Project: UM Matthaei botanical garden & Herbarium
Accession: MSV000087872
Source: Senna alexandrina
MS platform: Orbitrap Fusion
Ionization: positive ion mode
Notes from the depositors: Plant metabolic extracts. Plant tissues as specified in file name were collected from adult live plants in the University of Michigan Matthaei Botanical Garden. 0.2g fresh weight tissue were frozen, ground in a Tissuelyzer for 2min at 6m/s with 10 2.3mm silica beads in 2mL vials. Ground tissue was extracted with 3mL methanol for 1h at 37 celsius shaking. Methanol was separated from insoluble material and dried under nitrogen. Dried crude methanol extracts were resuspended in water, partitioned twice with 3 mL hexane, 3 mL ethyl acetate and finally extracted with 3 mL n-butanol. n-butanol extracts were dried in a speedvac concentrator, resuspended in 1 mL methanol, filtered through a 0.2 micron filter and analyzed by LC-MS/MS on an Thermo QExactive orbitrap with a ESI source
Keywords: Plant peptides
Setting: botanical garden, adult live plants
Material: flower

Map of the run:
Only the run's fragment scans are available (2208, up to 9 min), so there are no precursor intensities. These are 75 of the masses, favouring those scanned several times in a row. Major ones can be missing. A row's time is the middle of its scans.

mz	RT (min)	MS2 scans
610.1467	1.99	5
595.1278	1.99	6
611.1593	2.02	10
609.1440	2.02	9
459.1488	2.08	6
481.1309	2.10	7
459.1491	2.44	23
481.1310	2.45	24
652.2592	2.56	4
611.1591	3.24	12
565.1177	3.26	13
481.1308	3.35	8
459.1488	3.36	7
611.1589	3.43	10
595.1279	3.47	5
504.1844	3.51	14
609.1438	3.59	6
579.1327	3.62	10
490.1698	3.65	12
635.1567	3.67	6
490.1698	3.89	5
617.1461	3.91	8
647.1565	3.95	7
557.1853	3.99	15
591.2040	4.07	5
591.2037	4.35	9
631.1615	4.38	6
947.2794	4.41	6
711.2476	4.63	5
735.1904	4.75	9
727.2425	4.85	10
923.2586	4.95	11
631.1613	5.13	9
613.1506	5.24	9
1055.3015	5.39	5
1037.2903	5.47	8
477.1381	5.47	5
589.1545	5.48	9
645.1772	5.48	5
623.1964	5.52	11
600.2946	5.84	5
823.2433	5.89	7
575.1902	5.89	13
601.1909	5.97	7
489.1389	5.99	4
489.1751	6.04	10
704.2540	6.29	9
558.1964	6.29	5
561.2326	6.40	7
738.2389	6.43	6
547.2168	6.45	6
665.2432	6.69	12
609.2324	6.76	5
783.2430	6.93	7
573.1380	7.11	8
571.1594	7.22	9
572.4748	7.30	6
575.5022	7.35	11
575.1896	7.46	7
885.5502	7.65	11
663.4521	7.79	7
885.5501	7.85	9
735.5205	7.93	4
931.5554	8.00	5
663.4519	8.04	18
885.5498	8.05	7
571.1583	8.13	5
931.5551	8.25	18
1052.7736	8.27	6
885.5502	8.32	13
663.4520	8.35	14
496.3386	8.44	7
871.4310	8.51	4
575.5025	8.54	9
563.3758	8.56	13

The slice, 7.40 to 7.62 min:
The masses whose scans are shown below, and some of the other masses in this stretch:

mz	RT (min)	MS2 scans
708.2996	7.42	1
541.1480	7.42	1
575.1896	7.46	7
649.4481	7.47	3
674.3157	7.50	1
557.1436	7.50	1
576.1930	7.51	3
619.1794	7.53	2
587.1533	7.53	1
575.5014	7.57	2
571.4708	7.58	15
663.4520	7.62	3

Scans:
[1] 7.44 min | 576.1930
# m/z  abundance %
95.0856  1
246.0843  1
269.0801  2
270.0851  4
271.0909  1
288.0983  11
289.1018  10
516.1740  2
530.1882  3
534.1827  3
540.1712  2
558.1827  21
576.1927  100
Tentative composition C32H31O10+. What was isolated is the M+1 isotope of that ion.

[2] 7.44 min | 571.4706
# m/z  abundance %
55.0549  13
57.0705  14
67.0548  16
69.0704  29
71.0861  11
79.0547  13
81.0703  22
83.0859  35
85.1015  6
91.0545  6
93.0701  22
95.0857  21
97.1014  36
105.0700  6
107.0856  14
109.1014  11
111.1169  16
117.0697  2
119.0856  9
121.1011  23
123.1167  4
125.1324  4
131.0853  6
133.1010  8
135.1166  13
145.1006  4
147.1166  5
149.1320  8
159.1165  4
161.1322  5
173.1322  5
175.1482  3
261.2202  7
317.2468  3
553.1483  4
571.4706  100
Tentative composition C37H63O4+.
Peaks:
- 55.0549: C4H7+
- 57.0705: C4H9+
- 67.0548: C5H7+
- 69.0704: C5H9+
- 71.0861: C5H11+
- 79.0547: C6H7+
- 81.0703: C6H9+
- 83.0859: C6H11+
- 85.1015: C6H13+
- 91.0545: C7H7+
- 93.0701: C7H9+
- 95.0857: C7H11+
- 97.1014: C7H13+
- 105.0700: C8H9+
- 107.0856: C8H11+
- 109.1014: C8H13+
- 111.1169: C8H15+
- 117.0697: C9H9+
- 119.0856: C9H11+
- 121.1011: C9H13+
- 123.1167: C9H15+
- 125.1324: C9H17+
- 131.0853: C10H11+
- 133.1010: C10H13+
- 135.1166: C10H15+
- 145.1006: C11H13+
- 147.1166: C11H15+
- 149.1320: C11H17+
- 159.1165: C12H15+
- 161.1322: C12H17+
- 173.1322: C13H17+
- 175.1482: C13H19+
- 261.2202: C18H29O+
- 317.2468: C21H33O2+
- 571.4706: precursor

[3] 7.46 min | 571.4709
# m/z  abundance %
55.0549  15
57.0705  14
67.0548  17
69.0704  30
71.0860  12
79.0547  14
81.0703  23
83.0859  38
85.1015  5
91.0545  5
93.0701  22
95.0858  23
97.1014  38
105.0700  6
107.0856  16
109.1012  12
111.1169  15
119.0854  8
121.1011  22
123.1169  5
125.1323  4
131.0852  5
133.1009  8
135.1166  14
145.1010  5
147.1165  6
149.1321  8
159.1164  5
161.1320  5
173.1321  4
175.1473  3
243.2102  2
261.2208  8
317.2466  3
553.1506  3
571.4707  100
Ion formula C37H63O4+; adduct and structure open. Class: Glycerolipids.
Peaks:
- 55.0549: C4H7+
- 57.0705: C4H9+
- 67.0548: C5H7+
- 69.0704: C5H9+
- 71.0860: C5H11+
- 79.0547: C6H7+
- 81.0703: C6H9+
- 83.0859: C6H11+
- 85.1015: C6H13+
- 91.0545: C7H7+
- 93.0701: C7H9+
- 95.0858: C7H11+
- 97.1014: C7H13+
- 105.0700: C8H9+
- 107.0856: C8H11+
- 109.1012: C8H13+
- 111.1169: C8H15+
- 119.0854: C9H11+
- 121.1011: C9H13+
- 123.1169: C9H15+
- 125.1323: C9H17+
- 131.0852: C10H11+
- 133.1009: C10H13+
- 135.1166: C10H15+
- 145.1010: C11H13+
- 147.1165: C11H15+
- 149.1321: C11H17+
- 159.1164: C12H15+
- 161.1320: C12H17+
- 173.1321: C13H17+
- 175.1473: C13H19+
- 243.2102: C18H27+
- 261.2208: C18H29O+
- 317.2466: C21H33O2+
- 571.4707: precursor

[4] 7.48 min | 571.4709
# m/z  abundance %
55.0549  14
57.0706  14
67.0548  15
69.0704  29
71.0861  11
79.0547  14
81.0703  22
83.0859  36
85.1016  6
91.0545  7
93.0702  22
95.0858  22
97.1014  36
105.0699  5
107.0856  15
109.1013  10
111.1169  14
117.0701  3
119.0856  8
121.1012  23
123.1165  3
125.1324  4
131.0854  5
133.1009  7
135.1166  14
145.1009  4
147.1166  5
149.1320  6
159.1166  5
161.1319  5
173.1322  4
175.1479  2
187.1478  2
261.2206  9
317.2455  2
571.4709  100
Ion formula C37H63O4+; adduct and structure open.
Peaks:
- 55.0549: C4H7+
- 57.0706: C4H9+
- 67.0548: C5H7+
- 69.0704: C5H9+
- 71.0861: C5H11+
- 79.0547: C6H7+
- 81.0703: C6H9+
- 83.0859: C6H11+
- 85.1016: C6H13+
- 91.0545: C7H7+
- 93.0702: C7H9+
- 95.0858: C7H11+
- 97.1014: C7H13+
- 105.0699: C8H9+
- 107.0856: C8H11+
- 109.1013: C8H13+
- 111.1169: C8H15+
- 117.0701: C9H9+
- 119.0856: C9H11+
- 121.1012: C9H13+
- 123.1165: C9H15+
- 125.1324: C9H17+
- 131.0854: C10H11+
- 133.1009: C10H13+
- 135.1166: C10H15+
- 145.1009: C11H13+
- 147.1166: C11H15+
- 149.1320: C11H17+
- 159.1166: C12H15+
- 161.1319: C12H17+
- 173.1322: C13H17+
- 175.1479: C13H19+
- 187.1478: C14H19+
- 261.2206: C18H29O+
- 571.4709: precursor

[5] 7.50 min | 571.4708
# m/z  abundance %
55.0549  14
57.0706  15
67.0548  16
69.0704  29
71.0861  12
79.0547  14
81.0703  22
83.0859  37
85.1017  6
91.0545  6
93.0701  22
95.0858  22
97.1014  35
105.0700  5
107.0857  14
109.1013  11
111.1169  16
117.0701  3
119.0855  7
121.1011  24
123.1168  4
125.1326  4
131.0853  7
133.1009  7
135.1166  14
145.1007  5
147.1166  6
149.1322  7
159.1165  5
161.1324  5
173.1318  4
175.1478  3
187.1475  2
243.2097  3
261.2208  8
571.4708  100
Ion formula C37H63O4+; adduct and structure open.
Peaks:
- 55.0549: C4H7+
- 57.0706: C4H9+
- 67.0548: C5H7+
- 69.0704: C5H9+
- 71.0861: C5H11+
- 79.0547: C6H7+
- 81.0703: C6H9+
- 83.0859: C6H11+
- 85.1017: C6H13+
- 91.0545: C7H7+
- 93.0701: C7H9+
- 95.0858: C7H11+
- 97.1014: C7H13+
- 105.0700: C8H9+
- 107.0857: C8H11+
- 109.1013: C8H13+
- 111.1169: C8H15+
- 117.0701: C9H9+
- 119.0855: C9H11+
- 121.1011: C9H13+
- 123.1168: C9H15+
- 125.1326: C9H17+
- 131.0853: C10H11+
- 133.1009: C10H13+
- 135.1166: C10H15+
- 145.1007: C11H13+
- 147.1166: C11H15+
- 149.1322: C11H17+
- 159.1165: C12H15+
- 161.1324: C12H17+
- 173.1318: C13H17+
- 175.1478: C13H19+
- 187.1475: C14H19+
- 243.2097: C18H27+
- 261.2208: C18H29O+
- 571.4708: precursor

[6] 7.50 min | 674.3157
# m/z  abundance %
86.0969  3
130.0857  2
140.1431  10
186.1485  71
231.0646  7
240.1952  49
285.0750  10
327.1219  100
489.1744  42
Fragments with one fitting formula: 140.1431 C9H18N+. Formula candidates: C35H48NO12+ 0.27.

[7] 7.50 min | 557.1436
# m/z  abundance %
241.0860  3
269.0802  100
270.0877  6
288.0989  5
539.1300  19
Formula candidates: C29H26NaO10+ 0.10.

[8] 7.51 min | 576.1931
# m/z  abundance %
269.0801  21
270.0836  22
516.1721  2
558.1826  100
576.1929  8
Level 4: C24H33NO15 | [M+H]+.
Peaks:
- 269.0801: C16H13O4+
- 270.0836: C8H16NO9+
- 558.1826: C24H32NO14+
- 576.1929: precursor

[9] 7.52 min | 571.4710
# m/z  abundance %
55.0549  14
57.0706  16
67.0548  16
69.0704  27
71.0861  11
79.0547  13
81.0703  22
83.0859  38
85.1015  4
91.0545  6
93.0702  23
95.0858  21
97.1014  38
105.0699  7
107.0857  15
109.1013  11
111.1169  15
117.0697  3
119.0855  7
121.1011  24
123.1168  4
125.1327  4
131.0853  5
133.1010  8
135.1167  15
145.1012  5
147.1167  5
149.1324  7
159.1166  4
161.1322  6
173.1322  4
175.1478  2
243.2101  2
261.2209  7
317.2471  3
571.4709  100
Ion formula C37H63O4+; adduct and structure open.
Peaks:
- 55.0549: C4H7+
- 57.0706: C4H9+
- 67.0548: C5H7+
- 69.0704: C5H9+
- 71.0861: C5H11+
- 79.0547: C6H7+
- 81.0703: C6H9+
- 83.0859: C6H11+
- 85.1015: C6H13+
- 91.0545: C7H7+
- 93.0702: C7H9+
- 95.0858: C7H11+
- 97.1014: C7H13+
- 105.0699: C8H9+
- 107.0857: C8H11+
- 109.1013: C8H13+
- 111.1169: C8H15+
- 117.0697: C9H9+
- 119.0855: C9H11+
- 121.1011: C9H13+
- 123.1168: C9H15+
- 125.1327: C9H17+
- 131.0853: C10H11+
- 133.1010: C10H13+
- 135.1167: C10H15+
- 145.1012: C11H13+
- 147.1167: C11H15+
- 149.1324: C11H17+
- 159.1166: C12H15+
- 161.1322: C12H17+
- 173.1322: C13H17+
- 175.1478: C13H19+
- 243.2101: C18H27+
- 261.2209: C18H29O+
- 317.2471: C21H33O2+
- 571.4709: precursor

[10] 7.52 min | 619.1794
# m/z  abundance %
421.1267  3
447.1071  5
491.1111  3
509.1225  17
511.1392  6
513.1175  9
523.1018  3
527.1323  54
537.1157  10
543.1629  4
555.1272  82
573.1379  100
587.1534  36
Mass differences fit CH4O to 587.1534, C2H6O to 573.1379. Formula candidates: C33H31O12+ 0.25; C31H32NaO12+ 0.20.

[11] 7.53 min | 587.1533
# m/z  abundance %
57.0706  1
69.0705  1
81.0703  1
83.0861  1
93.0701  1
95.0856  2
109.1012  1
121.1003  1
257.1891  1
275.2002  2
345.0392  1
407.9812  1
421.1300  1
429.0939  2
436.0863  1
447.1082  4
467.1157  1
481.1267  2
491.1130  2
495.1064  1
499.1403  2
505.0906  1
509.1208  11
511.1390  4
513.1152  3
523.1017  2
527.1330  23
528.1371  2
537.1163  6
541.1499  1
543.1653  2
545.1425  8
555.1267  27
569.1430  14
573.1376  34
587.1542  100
Mass differences fit H2O to 569.1430, CH4O to 555.1267, C2H2O to 545.1425, C2H4O2 to 527.1330. Formula candidates: C30H28NaO11+ 0.62; C24H31N2O13S+ 0.11. Top candidate: [M+Na]+ of C30H28O11. Under C30H28NaO11+: fragment formulas: 573.1376 C29H26NaO11+, 569.1430 C30H26NaO10+, 555.1267 C29H24NaO10+, 543.1653 C29H28NaO9+, 541.1499 C29H26NaO9+, 513.1152 C27H22NaO9+, 509.1208 C28H22NaO8+, 499.1403 C29H23O8+, 447.1082 C25H19O8+, 429.0939 C23H18NaO7+, 421.1300 C24H21O7+, 95.0856 C7H11+, 81.0703 C6H9+.

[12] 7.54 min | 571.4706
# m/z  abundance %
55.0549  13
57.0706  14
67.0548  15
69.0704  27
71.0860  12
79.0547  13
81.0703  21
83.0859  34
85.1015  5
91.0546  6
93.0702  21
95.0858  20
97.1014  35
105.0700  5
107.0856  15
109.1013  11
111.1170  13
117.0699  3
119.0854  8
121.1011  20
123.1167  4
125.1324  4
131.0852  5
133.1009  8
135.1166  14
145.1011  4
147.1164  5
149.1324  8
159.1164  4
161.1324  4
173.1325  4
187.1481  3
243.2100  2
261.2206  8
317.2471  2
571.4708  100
Tentative composition C37H63O4+.
Peaks:
- 55.0549: C4H7+
- 57.0706: C4H9+
- 67.0548: C5H7+
- 69.0704: C5H9+
- 71.0860: C5H11+
- 79.0547: C6H7+
- 81.0703: C6H9+
- 83.0859: C6H11+
- 85.1015: C6H13+
- 91.0546: C7H7+
- 93.0702: C7H9+
- 95.0858: C7H11+
- 97.1014: C7H13+
- 105.0700: C8H9+
- 107.0856: C8H11+
- 109.1013: C8H13+
- 111.1170: C8H15+
- 117.0699: C9H9+
- 119.0854: C9H11+
- 121.1011: C9H13+
- 123.1167: C9H15+
- 125.1324: C9H17+
- 131.0852: C10H11+
- 133.1009: C10H13+
- 135.1166: C10H15+
- 145.1011: C11H13+
- 147.1164: C11H15+
- 149.1324: C11H17+
- 159.1164: C12H15+
- 161.1324: C12H17+
- 173.1325: C13H17+
- 187.1481: C14H19+
- 243.2100: C18H27+
- 261.2206: C18H29O+
- 317.2471: C21H33O2+
- 571.4708: precursor

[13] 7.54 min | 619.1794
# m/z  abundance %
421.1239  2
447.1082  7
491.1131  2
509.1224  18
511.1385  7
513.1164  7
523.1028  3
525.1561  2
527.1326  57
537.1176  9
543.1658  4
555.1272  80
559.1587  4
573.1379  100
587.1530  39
Mass differences fit CH4O to 587.1530, C2H6O to 573.1379. Formula candidates: C33H31O12+ 0.29; C31H32NaO12+ 0.09.

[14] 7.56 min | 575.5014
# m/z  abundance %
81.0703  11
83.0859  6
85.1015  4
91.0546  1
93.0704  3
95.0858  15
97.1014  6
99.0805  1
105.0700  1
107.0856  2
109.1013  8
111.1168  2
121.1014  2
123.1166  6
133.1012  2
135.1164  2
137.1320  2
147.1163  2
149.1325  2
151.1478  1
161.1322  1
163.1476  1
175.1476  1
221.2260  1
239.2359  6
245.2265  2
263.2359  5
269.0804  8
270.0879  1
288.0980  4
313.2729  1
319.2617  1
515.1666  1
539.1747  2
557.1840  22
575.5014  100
Fragments with one fitting formula: 163.1476 C12H19+, 151.1478 C11H19+, 149.1325 C11H17+, 147.1163 C11H15+, 137.1320 C10H17+, 135.1164 C10H15+, 133.1012 C10H13+, 123.1166 C9H15+, 121.1014 C9H13+, 111.1168 C8H15+, 109.1013 C8H13+, 107.0856 C8H11+, 97.1014 C7H13+, 95.0858 C7H11+, 93.0704 C7H9+, 85.1015 C6H13+, 83.0859 C6H11+, 81.0703 C6H9+.

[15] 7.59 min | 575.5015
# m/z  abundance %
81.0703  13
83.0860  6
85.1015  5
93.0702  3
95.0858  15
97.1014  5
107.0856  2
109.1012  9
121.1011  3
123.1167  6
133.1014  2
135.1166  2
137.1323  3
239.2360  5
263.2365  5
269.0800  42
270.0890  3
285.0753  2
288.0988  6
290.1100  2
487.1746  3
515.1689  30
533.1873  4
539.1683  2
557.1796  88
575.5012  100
Tentative composition C37H67O4+. This scan alone may not settle the call.

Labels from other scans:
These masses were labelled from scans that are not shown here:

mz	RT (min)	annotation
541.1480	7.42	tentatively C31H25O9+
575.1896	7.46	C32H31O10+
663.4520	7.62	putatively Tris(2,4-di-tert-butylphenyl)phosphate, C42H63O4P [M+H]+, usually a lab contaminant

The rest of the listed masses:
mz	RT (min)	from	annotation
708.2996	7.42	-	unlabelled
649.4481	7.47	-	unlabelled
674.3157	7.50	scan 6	unlabelled
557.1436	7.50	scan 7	unlabelled
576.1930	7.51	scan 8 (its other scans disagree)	probably C24H33NO15 [M+H]+
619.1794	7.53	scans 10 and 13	unlabelled
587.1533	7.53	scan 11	unlabelled
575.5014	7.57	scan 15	tentatively C37H67O4+
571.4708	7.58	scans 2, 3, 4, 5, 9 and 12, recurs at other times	tentatively C37H63O4+ (perhaps background, or a peak's tail)